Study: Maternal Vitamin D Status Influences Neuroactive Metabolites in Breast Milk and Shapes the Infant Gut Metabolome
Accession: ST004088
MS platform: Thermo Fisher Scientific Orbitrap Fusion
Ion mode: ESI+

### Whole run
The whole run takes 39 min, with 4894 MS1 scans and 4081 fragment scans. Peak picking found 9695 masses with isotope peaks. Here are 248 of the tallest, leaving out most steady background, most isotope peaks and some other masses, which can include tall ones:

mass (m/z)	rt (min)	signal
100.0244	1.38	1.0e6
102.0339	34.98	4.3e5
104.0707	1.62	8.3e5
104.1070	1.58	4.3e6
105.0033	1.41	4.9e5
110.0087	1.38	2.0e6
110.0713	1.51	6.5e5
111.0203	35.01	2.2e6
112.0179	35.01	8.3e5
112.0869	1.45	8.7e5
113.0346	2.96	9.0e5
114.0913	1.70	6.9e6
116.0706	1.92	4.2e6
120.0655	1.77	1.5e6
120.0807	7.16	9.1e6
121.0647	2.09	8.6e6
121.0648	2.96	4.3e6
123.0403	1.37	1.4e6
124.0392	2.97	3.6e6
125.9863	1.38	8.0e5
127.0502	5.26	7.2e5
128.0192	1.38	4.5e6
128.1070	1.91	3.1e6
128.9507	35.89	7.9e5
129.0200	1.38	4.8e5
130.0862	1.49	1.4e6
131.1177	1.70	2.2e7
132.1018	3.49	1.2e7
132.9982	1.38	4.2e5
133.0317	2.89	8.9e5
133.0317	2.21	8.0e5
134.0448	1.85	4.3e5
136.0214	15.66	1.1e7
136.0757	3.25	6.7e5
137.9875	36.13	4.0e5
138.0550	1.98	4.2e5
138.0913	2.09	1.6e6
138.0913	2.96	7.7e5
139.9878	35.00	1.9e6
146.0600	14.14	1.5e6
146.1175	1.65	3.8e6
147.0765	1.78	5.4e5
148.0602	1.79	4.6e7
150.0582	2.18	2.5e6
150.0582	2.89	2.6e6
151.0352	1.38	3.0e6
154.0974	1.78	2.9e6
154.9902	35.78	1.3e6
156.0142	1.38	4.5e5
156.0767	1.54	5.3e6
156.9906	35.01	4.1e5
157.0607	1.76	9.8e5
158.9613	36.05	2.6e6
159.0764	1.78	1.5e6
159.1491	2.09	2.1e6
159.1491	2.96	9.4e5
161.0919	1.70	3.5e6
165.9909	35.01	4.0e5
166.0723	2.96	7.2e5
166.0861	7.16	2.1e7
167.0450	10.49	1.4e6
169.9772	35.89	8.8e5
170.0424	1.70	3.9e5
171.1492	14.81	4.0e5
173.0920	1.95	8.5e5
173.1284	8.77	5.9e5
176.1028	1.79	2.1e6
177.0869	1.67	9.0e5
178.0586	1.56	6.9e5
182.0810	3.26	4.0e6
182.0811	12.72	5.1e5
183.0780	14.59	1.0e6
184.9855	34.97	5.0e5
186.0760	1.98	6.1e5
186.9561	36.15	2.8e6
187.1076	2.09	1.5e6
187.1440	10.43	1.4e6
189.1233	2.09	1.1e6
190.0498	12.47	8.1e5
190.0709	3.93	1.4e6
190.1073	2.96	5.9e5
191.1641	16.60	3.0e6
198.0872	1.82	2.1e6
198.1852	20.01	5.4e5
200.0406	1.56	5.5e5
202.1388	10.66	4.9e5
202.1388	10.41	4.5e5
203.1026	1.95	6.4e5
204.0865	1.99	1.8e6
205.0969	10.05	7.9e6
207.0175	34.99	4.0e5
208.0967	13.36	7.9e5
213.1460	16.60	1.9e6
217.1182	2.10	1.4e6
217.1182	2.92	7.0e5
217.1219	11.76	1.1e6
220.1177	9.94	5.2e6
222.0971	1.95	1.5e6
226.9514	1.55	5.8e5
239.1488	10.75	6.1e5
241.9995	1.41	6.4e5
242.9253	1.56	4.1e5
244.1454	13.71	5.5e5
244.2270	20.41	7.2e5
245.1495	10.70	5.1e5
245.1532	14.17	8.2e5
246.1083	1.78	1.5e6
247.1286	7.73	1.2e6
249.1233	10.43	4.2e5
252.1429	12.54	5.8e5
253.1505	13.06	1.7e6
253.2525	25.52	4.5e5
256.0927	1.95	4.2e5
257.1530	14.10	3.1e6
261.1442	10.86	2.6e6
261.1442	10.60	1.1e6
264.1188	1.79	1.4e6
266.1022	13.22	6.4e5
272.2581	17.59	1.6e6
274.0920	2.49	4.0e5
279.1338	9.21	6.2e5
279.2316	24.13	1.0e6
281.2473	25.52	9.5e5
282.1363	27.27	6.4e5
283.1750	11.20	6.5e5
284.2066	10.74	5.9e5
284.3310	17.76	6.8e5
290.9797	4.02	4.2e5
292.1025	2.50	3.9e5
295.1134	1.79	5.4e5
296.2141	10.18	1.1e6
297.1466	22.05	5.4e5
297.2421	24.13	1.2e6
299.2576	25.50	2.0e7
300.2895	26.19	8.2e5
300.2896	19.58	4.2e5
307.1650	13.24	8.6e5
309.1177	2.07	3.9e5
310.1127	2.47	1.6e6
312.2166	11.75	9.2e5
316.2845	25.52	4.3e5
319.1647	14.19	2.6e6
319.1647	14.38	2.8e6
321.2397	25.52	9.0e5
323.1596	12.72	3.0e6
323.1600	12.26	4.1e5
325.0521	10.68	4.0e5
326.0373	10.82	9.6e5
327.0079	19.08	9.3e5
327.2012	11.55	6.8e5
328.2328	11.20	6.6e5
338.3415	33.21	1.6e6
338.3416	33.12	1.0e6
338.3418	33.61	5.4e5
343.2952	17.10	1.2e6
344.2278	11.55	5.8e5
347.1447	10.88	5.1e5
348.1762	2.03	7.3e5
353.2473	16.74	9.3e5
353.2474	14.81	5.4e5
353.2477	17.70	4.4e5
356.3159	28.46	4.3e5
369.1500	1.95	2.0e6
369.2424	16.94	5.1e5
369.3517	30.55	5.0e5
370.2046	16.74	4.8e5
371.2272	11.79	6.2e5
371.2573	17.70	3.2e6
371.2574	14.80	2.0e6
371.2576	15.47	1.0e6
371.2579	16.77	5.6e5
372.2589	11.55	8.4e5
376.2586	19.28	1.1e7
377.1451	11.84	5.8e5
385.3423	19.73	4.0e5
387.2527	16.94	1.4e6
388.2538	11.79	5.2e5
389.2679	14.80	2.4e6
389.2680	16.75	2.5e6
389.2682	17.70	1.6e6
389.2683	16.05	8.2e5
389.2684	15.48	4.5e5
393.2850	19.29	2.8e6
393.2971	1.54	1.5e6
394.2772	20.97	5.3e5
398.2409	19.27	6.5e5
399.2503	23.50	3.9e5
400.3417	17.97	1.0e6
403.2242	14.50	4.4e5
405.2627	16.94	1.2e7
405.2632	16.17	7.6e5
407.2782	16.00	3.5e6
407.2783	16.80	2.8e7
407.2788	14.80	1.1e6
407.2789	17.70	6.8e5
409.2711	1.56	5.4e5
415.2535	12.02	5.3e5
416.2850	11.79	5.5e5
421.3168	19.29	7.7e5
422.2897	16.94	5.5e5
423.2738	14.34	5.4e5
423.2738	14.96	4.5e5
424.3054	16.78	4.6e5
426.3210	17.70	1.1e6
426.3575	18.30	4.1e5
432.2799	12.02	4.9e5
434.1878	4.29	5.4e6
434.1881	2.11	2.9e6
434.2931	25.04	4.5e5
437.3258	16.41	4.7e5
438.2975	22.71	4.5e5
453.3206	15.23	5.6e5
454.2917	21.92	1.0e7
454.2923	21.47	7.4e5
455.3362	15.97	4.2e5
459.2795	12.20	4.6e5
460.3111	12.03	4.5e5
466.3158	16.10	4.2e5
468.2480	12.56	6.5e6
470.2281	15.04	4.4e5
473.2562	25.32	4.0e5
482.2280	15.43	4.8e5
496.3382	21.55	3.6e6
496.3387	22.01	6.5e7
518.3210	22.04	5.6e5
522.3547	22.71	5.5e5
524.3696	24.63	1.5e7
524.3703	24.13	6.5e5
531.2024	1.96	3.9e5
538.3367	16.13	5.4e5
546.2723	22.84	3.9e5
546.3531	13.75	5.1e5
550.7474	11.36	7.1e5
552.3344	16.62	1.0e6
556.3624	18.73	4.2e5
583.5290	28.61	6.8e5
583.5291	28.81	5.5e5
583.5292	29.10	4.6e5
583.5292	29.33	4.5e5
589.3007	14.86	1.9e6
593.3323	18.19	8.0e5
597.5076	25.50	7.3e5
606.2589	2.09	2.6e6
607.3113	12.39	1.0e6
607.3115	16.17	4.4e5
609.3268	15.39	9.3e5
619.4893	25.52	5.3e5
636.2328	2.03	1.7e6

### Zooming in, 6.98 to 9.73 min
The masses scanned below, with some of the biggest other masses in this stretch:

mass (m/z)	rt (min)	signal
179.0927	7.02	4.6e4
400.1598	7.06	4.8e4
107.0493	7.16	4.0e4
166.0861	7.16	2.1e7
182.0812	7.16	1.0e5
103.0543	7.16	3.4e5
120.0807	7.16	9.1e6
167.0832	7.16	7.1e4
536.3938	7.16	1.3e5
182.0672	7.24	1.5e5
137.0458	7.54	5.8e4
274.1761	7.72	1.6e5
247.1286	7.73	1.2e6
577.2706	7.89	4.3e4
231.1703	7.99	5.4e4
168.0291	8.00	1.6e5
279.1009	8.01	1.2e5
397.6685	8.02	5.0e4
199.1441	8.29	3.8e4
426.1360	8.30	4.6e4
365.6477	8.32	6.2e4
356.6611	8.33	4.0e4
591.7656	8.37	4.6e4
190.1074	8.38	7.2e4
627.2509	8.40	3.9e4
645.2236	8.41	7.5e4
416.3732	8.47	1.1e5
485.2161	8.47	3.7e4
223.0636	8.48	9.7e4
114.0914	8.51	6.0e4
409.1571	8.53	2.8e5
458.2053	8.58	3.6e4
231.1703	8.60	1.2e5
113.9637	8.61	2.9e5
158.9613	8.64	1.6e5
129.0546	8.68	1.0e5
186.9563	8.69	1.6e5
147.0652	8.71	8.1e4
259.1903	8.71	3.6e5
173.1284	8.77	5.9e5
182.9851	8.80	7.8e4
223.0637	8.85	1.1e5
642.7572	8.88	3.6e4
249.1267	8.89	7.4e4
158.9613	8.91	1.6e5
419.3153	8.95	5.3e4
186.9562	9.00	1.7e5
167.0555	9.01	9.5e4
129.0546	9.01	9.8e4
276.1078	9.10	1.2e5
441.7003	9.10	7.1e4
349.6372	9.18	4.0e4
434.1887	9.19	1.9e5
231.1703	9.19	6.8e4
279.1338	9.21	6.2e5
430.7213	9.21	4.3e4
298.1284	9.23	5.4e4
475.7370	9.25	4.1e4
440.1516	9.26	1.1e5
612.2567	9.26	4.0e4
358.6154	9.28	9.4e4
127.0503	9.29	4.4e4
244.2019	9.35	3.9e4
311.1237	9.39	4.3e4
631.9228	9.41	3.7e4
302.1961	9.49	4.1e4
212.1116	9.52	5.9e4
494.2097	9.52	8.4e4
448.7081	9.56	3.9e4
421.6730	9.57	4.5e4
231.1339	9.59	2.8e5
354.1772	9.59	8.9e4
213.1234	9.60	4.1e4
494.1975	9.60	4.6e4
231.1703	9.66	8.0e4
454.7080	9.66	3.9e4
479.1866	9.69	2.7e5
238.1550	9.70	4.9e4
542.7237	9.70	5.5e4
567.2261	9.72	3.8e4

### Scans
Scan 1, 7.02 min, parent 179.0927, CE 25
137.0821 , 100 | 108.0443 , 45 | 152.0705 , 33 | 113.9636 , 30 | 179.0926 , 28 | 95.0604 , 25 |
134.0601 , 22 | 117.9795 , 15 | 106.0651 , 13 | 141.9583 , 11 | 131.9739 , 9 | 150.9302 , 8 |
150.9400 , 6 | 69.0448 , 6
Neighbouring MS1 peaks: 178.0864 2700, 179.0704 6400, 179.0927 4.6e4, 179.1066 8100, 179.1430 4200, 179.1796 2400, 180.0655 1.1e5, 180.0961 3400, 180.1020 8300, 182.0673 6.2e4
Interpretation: Ion formula probably C8H11N4O+. This spectrum alone may not be enough to confirm it. Estimated probability 0.66.
Peak formulas, by exact mass: 69.0448: C3H5N2+; 95.0604: C5H7N2+ (loss of C3H4N2O); 106.0651: C7H8N+ (loss of CH3N3O); 108.0443: C6H6NO+ (loss of C2H5N3); 137.0821: C6H9N4+ (loss of C2H2O); 179.0926: C8H11N4O+ (precursor)

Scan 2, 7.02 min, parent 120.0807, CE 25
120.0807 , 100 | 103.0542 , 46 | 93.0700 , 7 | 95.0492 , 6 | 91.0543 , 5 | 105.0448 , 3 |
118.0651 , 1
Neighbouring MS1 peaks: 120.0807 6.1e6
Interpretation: Ion formula C8H10N+; adduct and structure open. Possibly formed in the source. Estimated probability 1.00.
Peak formulas, by exact mass: 91.0543: C7H7+ (loss of CH3N); 93.0700: C7H9+ (loss of HCN); 103.0542: C8H7+ (loss of NH3); 120.0807: C8H10N+ (precursor)

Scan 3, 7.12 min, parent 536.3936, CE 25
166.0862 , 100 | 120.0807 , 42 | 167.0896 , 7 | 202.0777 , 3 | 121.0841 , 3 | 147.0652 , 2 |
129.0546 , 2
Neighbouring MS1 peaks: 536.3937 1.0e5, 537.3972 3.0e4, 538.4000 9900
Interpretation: Candidate ion formulas, none certain: C31H54NO6+, score 0.75. If C31H54NO6+: fragment formulas: 166.0862 C9H12NO2+, 120.0807 C8H10N+.

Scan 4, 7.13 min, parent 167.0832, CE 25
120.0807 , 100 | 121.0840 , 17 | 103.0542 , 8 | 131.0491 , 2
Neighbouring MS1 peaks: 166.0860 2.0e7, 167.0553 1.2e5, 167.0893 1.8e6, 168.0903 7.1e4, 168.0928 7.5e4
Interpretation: Fragments with one fitting formula: 120.0807 C8H10N+, 103.0542 C8H7+. Commonly read as 120.0807 (phenylalanine immonium), though other structures fit. The spectrum may be mixed.

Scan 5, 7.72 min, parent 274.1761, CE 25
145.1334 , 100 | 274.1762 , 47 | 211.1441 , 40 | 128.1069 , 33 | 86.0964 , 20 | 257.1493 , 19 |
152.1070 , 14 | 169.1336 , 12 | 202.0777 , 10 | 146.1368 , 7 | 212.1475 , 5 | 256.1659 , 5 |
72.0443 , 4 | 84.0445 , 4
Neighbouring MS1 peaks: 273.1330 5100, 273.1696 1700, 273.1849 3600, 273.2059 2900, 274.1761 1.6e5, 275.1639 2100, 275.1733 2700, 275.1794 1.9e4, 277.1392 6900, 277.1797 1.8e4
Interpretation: C12H24N3O4+; most likely C12H23N3O4 as [M+H]+. No structure assigned. Estimated probability 0.98. Class: Carboxylic acids and derivatives.
Ranked candidates for C12H23N3O4 [M+H]+: CC(=O)NCCCCCNC(=O)CCC(N)C(=O)O (in silico): 0.17; something else: 0.83
Peak formulas, by exact mass: 86.0964: C5H12N+; 128.1069: C7H14NO+; 145.1334: C7H17N2O+; 152.1070: C9H14NO+; 169.1336: C9H17N2O+; 211.1441: C11H19N2O2+ (loss of CH5NO2); 256.1659: C12H22N3O3+ (loss of H2O); 257.1493: C12H21N2O4+ (loss of NH3); 274.1762: C12H24N3O4+ (precursor)

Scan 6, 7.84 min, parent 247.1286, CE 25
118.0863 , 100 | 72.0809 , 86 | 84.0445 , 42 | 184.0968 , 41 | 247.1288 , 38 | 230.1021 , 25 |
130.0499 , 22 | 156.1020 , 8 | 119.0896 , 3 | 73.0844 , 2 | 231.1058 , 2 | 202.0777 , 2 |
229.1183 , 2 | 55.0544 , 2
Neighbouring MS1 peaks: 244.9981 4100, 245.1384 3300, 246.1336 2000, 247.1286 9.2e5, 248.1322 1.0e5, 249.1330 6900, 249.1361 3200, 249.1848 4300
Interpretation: Tentatively gamma-glutamylvaline, CC(C)C(NC(=O)CCC(N)C(=O)O)C(=O)O (C10H18N2O5, [M+H]+). Estimated probability 0.58. Class: Carboxylic acids and derivatives.
Ranked candidates for C10H18N2O5 [M+H]+: gamma-glutamylvaline, CC(C)C(NC(=O)CCC(N)C(=O)O)C(=O)O: 0.58; 2-amino-5-[[(1S)-1-carboxybutyl]amino]-5-oxopentanoic acid, CCCC(NC(=O)CCC(N)C(=O)O)C(=O)O: 0.04; something else: 0.38
Peak formulas, by exact mass: 72.0809: C4H10N+; 84.0445: C4H6NO+; 118.0863: C5H12NO2+; 130.0499: C5H8NO3+; 156.1020: C8H14NO2+ (loss of C2H5NO3); 184.0968: C9H14NO3+ (loss of CH5NO2); 230.1021: C10H16NO5+ (loss of NH3); 247.1288: C10H19N2O5+ (precursor)

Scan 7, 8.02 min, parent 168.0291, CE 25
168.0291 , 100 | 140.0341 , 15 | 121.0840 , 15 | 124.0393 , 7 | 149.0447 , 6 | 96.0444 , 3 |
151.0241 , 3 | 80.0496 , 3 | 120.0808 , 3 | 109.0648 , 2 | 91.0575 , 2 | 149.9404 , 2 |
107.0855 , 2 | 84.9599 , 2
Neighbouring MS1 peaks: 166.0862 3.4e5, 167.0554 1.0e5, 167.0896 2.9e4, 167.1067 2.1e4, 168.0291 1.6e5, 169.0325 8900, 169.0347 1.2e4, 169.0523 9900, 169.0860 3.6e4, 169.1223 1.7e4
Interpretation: C7H6NO4+; most likely C7H5NO4 as [M+H]+. No structure assigned.

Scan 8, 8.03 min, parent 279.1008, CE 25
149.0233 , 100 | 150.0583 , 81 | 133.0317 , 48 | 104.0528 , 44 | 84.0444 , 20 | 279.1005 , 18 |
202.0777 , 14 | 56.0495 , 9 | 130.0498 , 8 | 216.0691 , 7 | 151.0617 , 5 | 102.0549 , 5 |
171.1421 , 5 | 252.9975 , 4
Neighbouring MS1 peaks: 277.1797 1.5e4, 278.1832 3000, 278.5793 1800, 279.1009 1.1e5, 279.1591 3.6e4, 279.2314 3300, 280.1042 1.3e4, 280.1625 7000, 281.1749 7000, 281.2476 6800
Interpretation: Tentatively gamma-Glutamylmethionine, CSCCC(NC(=O)CCC(N)C(=O)O)C(=O)O (C10H18N2O5S, [M+H]+). Estimated probability 0.69. Class: Carboxylic acids and derivatives.
Ranked candidates for C10H18N2O5S [M+H]+: gamma-Glutamylmethionine, CSCCC(NC(=O)CCC(N)C(=O)O)C(=O)O: 0.69; something else: 0.31
Peak formulas, by exact mass: 56.0495: C3H6N+; 84.0444: C4H6NO+; 102.0549: C4H8NO2+; 104.0528: C4H10NS+; 130.0498: C5H8NO3+; 133.0317: C5H9O2S+; 149.0233: C8H5O3+; 150.0583: C5H12NO2S+; 216.0691: C9H14NO3S+ (loss of CH5NO2); 279.1005: C10H19N2O5S+ (precursor)

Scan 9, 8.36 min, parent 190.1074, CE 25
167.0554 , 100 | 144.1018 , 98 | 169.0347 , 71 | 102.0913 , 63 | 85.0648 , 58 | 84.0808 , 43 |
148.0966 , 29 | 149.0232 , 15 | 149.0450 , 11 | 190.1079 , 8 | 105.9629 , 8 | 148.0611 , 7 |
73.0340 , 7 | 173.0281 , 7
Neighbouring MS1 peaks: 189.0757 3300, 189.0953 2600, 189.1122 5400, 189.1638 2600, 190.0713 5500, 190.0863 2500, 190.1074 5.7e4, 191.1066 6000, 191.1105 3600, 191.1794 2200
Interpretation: Ion formula C8H16NO4+; adduct and structure open. Estimated probability 1.00.
Peak formulas, by exact mass: 84.0808: C5H10N+; 85.0648: C5H9O+; 102.0913: C5H12NO+ (loss of C3H4O3); 144.1018: C7H14NO2+ (loss of CH2O2); 148.0611: C5H10NO4+ (loss of C3H6); 148.0966: C6H14NO3+ (loss of C2H2O); 190.1079: C8H16NO4+ (precursor)

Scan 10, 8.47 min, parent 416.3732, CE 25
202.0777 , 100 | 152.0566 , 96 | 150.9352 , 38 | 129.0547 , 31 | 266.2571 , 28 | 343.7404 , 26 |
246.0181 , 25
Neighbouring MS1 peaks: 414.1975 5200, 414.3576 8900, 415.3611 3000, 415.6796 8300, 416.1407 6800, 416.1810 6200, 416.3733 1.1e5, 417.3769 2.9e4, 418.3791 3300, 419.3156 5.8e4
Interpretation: Ion formula probably C24H50NO4+. Some main peaks are unassigned, so the spectrum may be mixed.

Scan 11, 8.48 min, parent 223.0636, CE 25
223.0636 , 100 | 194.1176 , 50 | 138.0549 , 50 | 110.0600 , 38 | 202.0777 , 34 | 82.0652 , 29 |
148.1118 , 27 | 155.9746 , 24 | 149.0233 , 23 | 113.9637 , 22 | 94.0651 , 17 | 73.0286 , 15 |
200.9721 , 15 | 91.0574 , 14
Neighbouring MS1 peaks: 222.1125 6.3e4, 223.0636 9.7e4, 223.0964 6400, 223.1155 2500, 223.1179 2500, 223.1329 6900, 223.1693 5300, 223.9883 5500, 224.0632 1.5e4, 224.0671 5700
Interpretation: Fragments with one fitting formula: 110.0600 C6H8NO+, 94.0651 C6H8N+, 82.0652 C5H8N+, 73.0286 C3H5O2+.

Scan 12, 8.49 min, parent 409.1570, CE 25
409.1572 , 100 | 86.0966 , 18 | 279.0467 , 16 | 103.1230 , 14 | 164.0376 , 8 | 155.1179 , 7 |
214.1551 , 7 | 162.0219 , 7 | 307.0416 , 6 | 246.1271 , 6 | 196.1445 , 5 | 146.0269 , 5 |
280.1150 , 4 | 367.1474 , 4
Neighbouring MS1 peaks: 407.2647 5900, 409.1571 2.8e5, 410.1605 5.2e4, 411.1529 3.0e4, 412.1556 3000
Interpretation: Candidate ion formulas, none certain: C15H29N4O5S2+, score 0.59. If right, neutral C15H28N4O5S2, [M+H]+. If C15H29N4O5S2+: peaks explained: 367.1474 C13H27N4O4S2+, 307.0416 C10H15N2O5S2+, 280.1150 C10H22N3O2S2+, 279.0467 C9H15N2O4S2+, 246.1271 C10H20N3O2S+, 214.1551 C10H20N3O2+, 196.1445 C10H18N3O+, 164.0376 C5H10NO3S+, 162.0219 C5H8NO3S+, 155.1179 C8H15N2O+, 146.0269 C5H8NO2S+, 103.1230 C5H15N2+, 86.0966 C5H12N+. Mass differences fit C2H2O to 367.1474, C5H7NO3 to 280.1150.

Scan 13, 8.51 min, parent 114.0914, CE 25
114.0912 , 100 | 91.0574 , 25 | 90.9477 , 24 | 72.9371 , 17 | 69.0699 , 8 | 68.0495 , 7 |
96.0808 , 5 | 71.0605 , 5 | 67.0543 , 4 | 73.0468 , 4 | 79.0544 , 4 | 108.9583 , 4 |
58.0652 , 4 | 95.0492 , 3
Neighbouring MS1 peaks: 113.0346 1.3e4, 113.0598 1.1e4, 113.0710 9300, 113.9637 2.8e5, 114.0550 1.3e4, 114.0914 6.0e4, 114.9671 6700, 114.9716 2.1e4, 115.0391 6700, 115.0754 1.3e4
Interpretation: C6H12NO+; most likely C6H11NO as [M+H]+. No structure assigned. The spectrum may be mixed.

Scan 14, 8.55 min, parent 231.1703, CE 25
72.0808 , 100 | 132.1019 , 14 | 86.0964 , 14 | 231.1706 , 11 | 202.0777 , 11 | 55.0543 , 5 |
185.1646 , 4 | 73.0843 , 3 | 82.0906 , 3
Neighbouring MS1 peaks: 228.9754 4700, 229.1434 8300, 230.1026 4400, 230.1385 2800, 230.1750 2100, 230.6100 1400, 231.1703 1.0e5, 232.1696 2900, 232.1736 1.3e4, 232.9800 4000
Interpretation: C11H23N2O3+; most likely C11H22N2O3 as [M+H]+. No structure assigned. Estimated probability 0.99. Class: Carboxylic acids and derivatives.
Ranked candidates for C11H22N2O3 [M+H]+: Valylleucine, CC(C)CC(NC(=O)C(N)C(C)C)C(=O)O: 0.08; ValylIsoleucine, CCC(C)C(NC(=O)C(N)C(C)C)C(=O)O: 0.05; something else: 0.87
Peak formulas, by exact mass: 55.0543: C4H7+; 72.0808: C4H10N+; 86.0964: C5H12N+; 132.1019: C6H14NO2+ (loss of C5H9NO); 231.1706: C11H23N2O3+ (precursor)

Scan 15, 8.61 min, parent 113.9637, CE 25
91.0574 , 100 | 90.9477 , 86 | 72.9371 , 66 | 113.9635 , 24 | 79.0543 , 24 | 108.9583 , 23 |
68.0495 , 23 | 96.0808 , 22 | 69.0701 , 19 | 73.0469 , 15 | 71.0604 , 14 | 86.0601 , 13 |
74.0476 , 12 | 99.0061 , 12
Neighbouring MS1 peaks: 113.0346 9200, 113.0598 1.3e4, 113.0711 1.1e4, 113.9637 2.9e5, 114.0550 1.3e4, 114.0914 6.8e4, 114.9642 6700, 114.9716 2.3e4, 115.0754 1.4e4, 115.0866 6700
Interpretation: Unknown.

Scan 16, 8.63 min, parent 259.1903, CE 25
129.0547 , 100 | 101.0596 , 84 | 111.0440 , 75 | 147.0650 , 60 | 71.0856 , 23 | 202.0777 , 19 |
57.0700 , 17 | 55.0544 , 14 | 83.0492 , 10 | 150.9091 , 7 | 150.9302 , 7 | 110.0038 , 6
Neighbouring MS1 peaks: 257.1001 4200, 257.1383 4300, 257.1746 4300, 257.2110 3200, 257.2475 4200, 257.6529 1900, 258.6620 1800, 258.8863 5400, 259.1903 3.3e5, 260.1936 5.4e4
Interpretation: [M+H]+ of C14H26O4; probably Mono(2-ethylhexyl) adipate, CCCCC(CC)COC(=O)CCCCC(=O)O or a near isomer. Estimated probability 0.83. Class: Fatty Acyls.
Ranked candidates for C14H26O4 [M+H]+: Mono(2-ethylhexyl) adipate, CCCCC(CC)COC(=O)CCCCC(=O)O: 0.20; Diisobutyl adipate, CC(C)COC(=O)CCCCC(=O)OCC(C)C: 0.04; something else: 0.76
Peak formulas, by exact mass: 55.0544: C4H7+; 57.0700: C4H9+; 71.0856: C5H11+; 83.0492: C5H7O+; 101.0596: C5H9O2+; 111.0440: C6H7O2+; 129.0547: C6H9O3+; 147.0650: C6H11O4+

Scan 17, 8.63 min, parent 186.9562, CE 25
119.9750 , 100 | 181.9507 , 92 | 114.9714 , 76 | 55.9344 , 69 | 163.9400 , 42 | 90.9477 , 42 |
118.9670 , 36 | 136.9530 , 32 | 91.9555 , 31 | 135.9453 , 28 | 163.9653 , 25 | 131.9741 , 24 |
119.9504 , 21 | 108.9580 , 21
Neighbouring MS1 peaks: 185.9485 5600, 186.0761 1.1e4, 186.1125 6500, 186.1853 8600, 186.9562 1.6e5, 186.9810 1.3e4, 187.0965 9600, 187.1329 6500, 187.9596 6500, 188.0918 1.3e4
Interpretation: Likely inorganic or metal-containing ion. Estimated probability 0.80.

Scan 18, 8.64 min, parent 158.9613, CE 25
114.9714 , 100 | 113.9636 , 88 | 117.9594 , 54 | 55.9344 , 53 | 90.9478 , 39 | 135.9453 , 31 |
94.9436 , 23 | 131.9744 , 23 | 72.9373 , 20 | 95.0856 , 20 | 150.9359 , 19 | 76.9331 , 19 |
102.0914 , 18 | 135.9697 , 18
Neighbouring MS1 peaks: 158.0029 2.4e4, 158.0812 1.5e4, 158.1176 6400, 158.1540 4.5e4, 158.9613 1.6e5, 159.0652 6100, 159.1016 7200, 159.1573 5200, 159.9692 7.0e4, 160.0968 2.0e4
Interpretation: Likely salt cluster ion. Estimated probability 0.80.

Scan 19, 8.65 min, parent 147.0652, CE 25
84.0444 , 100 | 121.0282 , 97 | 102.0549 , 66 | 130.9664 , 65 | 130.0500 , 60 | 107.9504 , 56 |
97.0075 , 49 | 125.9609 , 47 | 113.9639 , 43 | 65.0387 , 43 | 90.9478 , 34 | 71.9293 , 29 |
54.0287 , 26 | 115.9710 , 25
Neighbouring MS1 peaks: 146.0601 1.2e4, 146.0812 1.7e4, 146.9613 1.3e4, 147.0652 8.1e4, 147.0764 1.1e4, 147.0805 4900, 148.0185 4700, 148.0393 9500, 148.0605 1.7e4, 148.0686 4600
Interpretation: Ion formula probably C6H11O4+. Some main peaks are unassigned, so the spectrum may be mixed.

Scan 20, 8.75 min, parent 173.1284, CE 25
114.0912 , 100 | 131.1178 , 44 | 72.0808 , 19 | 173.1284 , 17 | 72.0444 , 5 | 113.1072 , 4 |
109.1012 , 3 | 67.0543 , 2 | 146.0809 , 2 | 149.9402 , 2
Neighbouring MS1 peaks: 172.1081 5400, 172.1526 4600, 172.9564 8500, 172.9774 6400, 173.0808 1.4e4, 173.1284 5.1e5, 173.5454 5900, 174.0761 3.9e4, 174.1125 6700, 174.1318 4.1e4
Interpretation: [M+H]+ of N-(4-acetamidobutyl)acetamide (C8H16N2O2); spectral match. CC(=O)NCCCCNC(C)=O.
Peak formulas, by exact mass: 72.0444: C3H6NO+; 72.0808: C4H10N+; 113.1072: C6H13N2+ (loss of C2H4O2); 114.0912: C6H12NO+ (*CCCCNC(C)=O); 131.1178: C6H15N2O+ (loss of C2H2O); 173.1284: C8H17N2O2+ (precursor)

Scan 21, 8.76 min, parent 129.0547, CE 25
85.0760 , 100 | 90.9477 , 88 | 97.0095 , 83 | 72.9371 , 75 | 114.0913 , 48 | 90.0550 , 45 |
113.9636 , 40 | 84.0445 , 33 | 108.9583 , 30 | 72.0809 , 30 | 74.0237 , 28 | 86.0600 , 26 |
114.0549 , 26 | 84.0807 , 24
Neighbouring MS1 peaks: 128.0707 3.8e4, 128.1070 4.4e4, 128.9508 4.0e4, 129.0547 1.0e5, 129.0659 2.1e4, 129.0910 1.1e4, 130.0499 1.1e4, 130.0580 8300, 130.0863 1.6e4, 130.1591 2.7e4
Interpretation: Fragments with one fitting formula: 84.0445 C4H6NO+, 74.0237 C2H4NO2+. Commonly read as 84.0445 (glutamate or glutamine fragment), though other structures fit.

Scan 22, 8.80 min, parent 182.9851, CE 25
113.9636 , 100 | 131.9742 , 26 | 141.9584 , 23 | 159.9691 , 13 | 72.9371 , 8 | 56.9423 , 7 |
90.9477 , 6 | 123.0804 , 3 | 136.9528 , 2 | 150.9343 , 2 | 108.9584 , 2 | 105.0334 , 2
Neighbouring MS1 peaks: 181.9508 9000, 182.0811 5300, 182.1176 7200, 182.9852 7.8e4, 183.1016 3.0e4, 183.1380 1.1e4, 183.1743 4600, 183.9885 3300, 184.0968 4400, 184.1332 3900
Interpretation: Likely inorganic or metal-containing ion. Estimated probability 0.80.

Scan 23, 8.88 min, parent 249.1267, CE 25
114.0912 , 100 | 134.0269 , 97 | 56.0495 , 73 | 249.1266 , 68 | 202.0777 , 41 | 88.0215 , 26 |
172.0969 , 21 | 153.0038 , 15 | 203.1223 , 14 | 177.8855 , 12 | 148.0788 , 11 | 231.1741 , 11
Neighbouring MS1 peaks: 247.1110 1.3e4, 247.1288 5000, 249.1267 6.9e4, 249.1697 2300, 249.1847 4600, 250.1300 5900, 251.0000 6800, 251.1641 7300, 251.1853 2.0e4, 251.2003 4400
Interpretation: Level 4: C10H20N2O3S | [M+H]+.
Peak formulas, by exact mass: 56.0495: C3H6N+; 88.0215: C3H6NS+; 114.0912: C6H12NO+; 134.0269: C4H8NO2S+; 148.0788: C6H14NOS+; 172.0969: C8H14NO3+ (loss of C2H7NS); 249.1266: C10H21N2O3S+ (precursor)

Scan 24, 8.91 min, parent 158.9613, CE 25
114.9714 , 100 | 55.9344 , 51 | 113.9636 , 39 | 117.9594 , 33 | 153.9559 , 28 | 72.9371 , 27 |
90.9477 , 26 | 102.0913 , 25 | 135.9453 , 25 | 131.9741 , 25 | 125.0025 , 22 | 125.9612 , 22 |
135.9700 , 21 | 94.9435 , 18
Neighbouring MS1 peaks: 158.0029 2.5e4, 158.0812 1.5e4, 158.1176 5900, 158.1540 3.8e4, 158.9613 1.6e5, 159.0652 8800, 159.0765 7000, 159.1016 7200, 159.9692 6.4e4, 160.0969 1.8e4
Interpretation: Likely salt cluster ion. Estimated probability 0.80.

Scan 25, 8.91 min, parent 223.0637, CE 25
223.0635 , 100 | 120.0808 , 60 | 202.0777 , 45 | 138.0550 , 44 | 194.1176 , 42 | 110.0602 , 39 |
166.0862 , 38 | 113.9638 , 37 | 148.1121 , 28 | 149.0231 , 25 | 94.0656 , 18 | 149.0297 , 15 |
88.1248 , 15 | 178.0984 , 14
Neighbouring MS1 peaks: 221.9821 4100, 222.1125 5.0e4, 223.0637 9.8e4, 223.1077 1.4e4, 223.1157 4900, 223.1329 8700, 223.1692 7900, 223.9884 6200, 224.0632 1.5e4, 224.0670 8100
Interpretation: Fragments with one fitting formula: 120.0808 C8H10N+, 110.0602 C6H8NO+, 94.0656 C6H8N+. Commonly read as 120.0808 (phenylalanine immonium), though other structures fit.

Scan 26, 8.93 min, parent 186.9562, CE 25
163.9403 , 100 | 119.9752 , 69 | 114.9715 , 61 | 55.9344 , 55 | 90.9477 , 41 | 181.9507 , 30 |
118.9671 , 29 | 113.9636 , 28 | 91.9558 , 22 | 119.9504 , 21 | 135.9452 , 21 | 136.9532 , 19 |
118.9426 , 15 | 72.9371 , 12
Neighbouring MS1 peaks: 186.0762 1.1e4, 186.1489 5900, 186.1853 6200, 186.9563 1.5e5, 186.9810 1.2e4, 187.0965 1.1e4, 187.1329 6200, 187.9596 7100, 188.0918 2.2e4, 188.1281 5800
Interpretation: Likely inorganic or metal-containing ion. Estimated probability 0.80.

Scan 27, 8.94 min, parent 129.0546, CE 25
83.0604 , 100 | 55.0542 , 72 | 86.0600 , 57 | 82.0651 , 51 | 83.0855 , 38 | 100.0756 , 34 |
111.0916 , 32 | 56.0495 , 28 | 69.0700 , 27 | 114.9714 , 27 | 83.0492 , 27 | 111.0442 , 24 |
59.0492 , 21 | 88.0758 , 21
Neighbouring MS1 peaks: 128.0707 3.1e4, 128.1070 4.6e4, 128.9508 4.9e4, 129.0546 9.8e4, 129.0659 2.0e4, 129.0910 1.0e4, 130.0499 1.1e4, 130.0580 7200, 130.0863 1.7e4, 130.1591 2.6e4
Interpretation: Mass differences fit C2H2O3 to 55.0542. Fragments with one fitting formula: 111.0442 C6H7O2+, 83.0604 C4H7N2+, 83.0492 C5H7O+, 69.0700 C5H9+, 59.0492 C3H7O+, 56.0495 C3H6N+, 55.0542 C4H7+. The spectrum may be mixed.

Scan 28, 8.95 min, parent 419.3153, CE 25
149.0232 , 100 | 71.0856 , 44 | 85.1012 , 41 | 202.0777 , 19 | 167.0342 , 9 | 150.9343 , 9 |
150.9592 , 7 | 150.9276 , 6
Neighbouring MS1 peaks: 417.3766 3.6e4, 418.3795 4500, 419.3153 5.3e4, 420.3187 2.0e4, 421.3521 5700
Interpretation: [M+H]+ of C26H42O4; probably Diisononyl phthalate, CC(C)CCCCCCOC(=O)c1ccccc1C(=O)OCCCCCCC(C)C or a near isomer. Estimated probability 0.83. Class: Benzene and substituted derivatives.
Ranked candidates for C26H42O4 [M+H]+: Diisononyl phthalate, CC(C)CCCCCCOC(=O)c1ccccc1C(=O)OCCCCCCC(C)C: 0.21; Bis(3,5,5-trimethylhexyl) phthalate, CC(CCOC(=O)c1ccccc1C(=O)OCCC(C)CC(C)(C)C)CC(C)(C)C: 0.09; bis(2,4-dimethylheptyl) benzene-1,2-dicarboxylate, CCCC(C)CC(C)COC(=O)c1ccccc1C(=O)OCC(C)CC(C)CCC: 0.05; Dinonyl phthalate, CCCCCCCCCOC(=O)c1ccccc1C(=O)OCCCCCCCCC: 0.04; something else: 0.61
Peak formulas, by exact mass: 71.0856: C5H11+; 85.1012: C6H13+; 149.0232: C8H5O3+; 167.0342: C8H7O4+

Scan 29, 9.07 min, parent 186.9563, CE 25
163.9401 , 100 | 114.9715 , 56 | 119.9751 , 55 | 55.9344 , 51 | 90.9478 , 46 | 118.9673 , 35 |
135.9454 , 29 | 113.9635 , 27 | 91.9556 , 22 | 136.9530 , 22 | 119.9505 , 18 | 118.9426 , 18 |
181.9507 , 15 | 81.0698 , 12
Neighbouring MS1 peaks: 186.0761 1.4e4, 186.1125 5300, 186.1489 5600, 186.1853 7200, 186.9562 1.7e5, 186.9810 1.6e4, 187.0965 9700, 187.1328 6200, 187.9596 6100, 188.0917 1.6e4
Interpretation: Likely inorganic or metal-containing ion. Estimated probability 0.80.

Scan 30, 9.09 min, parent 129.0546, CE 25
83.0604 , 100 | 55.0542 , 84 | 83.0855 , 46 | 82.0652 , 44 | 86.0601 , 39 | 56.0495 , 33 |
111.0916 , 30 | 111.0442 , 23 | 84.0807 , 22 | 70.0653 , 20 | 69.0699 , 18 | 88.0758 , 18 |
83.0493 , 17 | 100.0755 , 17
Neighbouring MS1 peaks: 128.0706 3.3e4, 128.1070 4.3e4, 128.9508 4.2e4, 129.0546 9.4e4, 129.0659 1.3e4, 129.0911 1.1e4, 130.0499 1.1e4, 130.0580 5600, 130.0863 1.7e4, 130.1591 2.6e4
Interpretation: Mass differences fit H2O to 111.0442, CH2O2 to 83.0493, C2H2O3 to 55.0542. Fragments with one fitting formula: 111.0442 C6H7O2+, 83.0604 C4H7N2+, 83.0493 C5H7O+, 69.0699 C5H9+, 56.0495 C3H6N+, 55.0542 C4H7+.

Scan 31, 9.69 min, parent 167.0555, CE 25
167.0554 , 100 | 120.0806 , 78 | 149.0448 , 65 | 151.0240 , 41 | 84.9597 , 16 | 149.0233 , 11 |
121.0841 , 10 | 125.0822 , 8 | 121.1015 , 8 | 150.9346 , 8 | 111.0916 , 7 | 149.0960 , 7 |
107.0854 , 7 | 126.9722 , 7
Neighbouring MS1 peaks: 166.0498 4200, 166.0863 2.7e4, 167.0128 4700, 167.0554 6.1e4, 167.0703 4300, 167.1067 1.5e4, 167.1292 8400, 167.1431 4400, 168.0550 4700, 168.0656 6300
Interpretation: Mass differences fit H2O to 149.0448. Fragments with one fitting formula: 149.0448 C5H9O5+.

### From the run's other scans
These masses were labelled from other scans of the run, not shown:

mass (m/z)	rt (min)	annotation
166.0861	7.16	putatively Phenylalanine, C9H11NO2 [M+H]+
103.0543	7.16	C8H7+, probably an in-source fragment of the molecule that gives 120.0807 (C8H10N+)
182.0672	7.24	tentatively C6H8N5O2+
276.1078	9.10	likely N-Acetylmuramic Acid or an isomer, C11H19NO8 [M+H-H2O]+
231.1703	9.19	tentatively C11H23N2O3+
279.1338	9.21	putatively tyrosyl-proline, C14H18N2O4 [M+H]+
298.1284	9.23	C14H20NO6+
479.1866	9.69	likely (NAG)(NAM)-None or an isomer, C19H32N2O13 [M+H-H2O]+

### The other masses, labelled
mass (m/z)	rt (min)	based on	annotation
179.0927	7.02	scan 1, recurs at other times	tentatively C8H11N4O+ (perhaps background, or a peak's tail)
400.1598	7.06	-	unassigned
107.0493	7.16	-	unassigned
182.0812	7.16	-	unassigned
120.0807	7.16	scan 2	C8H10N+
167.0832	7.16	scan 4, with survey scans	probably an isotope peak of 166.0861
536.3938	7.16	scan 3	unassigned
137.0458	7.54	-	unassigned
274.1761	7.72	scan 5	probably C12H23N3O4 [M+H]+
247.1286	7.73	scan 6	tentatively gamma-glutamylvaline, C10H18N2O5 [M+H]+
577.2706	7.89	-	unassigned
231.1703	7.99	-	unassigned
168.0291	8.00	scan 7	probably C7H5NO4 [M+H]+
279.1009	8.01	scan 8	tentatively gamma-Glutamylmethionine, C10H18N2O5S [M+H]+
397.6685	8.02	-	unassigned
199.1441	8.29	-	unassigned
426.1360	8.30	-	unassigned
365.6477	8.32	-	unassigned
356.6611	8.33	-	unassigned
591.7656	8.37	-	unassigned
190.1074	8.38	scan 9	C8H16NO4+
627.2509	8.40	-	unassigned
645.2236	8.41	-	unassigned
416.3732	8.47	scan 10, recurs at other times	tentatively C24H50NO4+ (the spectrum may be mixed) (perhaps background, or a peak's tail)
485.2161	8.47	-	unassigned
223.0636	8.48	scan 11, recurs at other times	unassigned (perhaps background, or a peak's tail)
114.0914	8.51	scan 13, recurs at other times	probably C6H11NO [M+H]+ (the spectrum may be mixed) (perhaps background, or a peak's tail)
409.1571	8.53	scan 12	unassigned
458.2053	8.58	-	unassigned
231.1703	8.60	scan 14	probably C11H22N2O3 [M+H]+
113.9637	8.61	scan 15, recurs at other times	unassigned (perhaps background, or a peak's tail)
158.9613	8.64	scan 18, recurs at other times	probably a salt cluster ion (perhaps background, or a peak's tail)
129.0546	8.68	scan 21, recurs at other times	unassigned (perhaps background, or a peak's tail)
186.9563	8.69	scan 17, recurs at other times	probably an inorganic or metal-containing ion (perhaps background, or a peak's tail)
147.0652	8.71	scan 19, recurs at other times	tentatively C6H11O4+ (the spectrum may be mixed) (perhaps background, or a peak's tail)
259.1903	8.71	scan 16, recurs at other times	likely Mono(2-ethylhexyl) adipate or an isomer, C14H26O4 [M+H]+, usually a lab contaminant (perhaps background, or a peak's tail)
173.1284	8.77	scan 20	putatively N-(4-acetamidobutyl)acetamide, C8H16N2O2 [M+H]+
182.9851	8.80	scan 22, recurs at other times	probably an inorganic or metal-containing ion (perhaps background, or a peak's tail)
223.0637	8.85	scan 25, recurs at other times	unassigned (perhaps background, or a peak's tail)
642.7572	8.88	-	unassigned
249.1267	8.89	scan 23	probably C10H20N2O3S [M+H]+
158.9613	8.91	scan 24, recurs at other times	probably a salt cluster ion (perhaps background, or a peak's tail)
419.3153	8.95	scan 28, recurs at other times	likely Diisononyl phthalate or an isomer, C26H42O4 [M+H]+, usually a lab contaminant (perhaps background, or a peak's tail)
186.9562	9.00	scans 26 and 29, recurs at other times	probably an inorganic or metal-containing ion (perhaps background, or a peak's tail)
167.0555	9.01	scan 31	unassigned
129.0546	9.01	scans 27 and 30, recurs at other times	unassigned (perhaps background, or a peak's tail)
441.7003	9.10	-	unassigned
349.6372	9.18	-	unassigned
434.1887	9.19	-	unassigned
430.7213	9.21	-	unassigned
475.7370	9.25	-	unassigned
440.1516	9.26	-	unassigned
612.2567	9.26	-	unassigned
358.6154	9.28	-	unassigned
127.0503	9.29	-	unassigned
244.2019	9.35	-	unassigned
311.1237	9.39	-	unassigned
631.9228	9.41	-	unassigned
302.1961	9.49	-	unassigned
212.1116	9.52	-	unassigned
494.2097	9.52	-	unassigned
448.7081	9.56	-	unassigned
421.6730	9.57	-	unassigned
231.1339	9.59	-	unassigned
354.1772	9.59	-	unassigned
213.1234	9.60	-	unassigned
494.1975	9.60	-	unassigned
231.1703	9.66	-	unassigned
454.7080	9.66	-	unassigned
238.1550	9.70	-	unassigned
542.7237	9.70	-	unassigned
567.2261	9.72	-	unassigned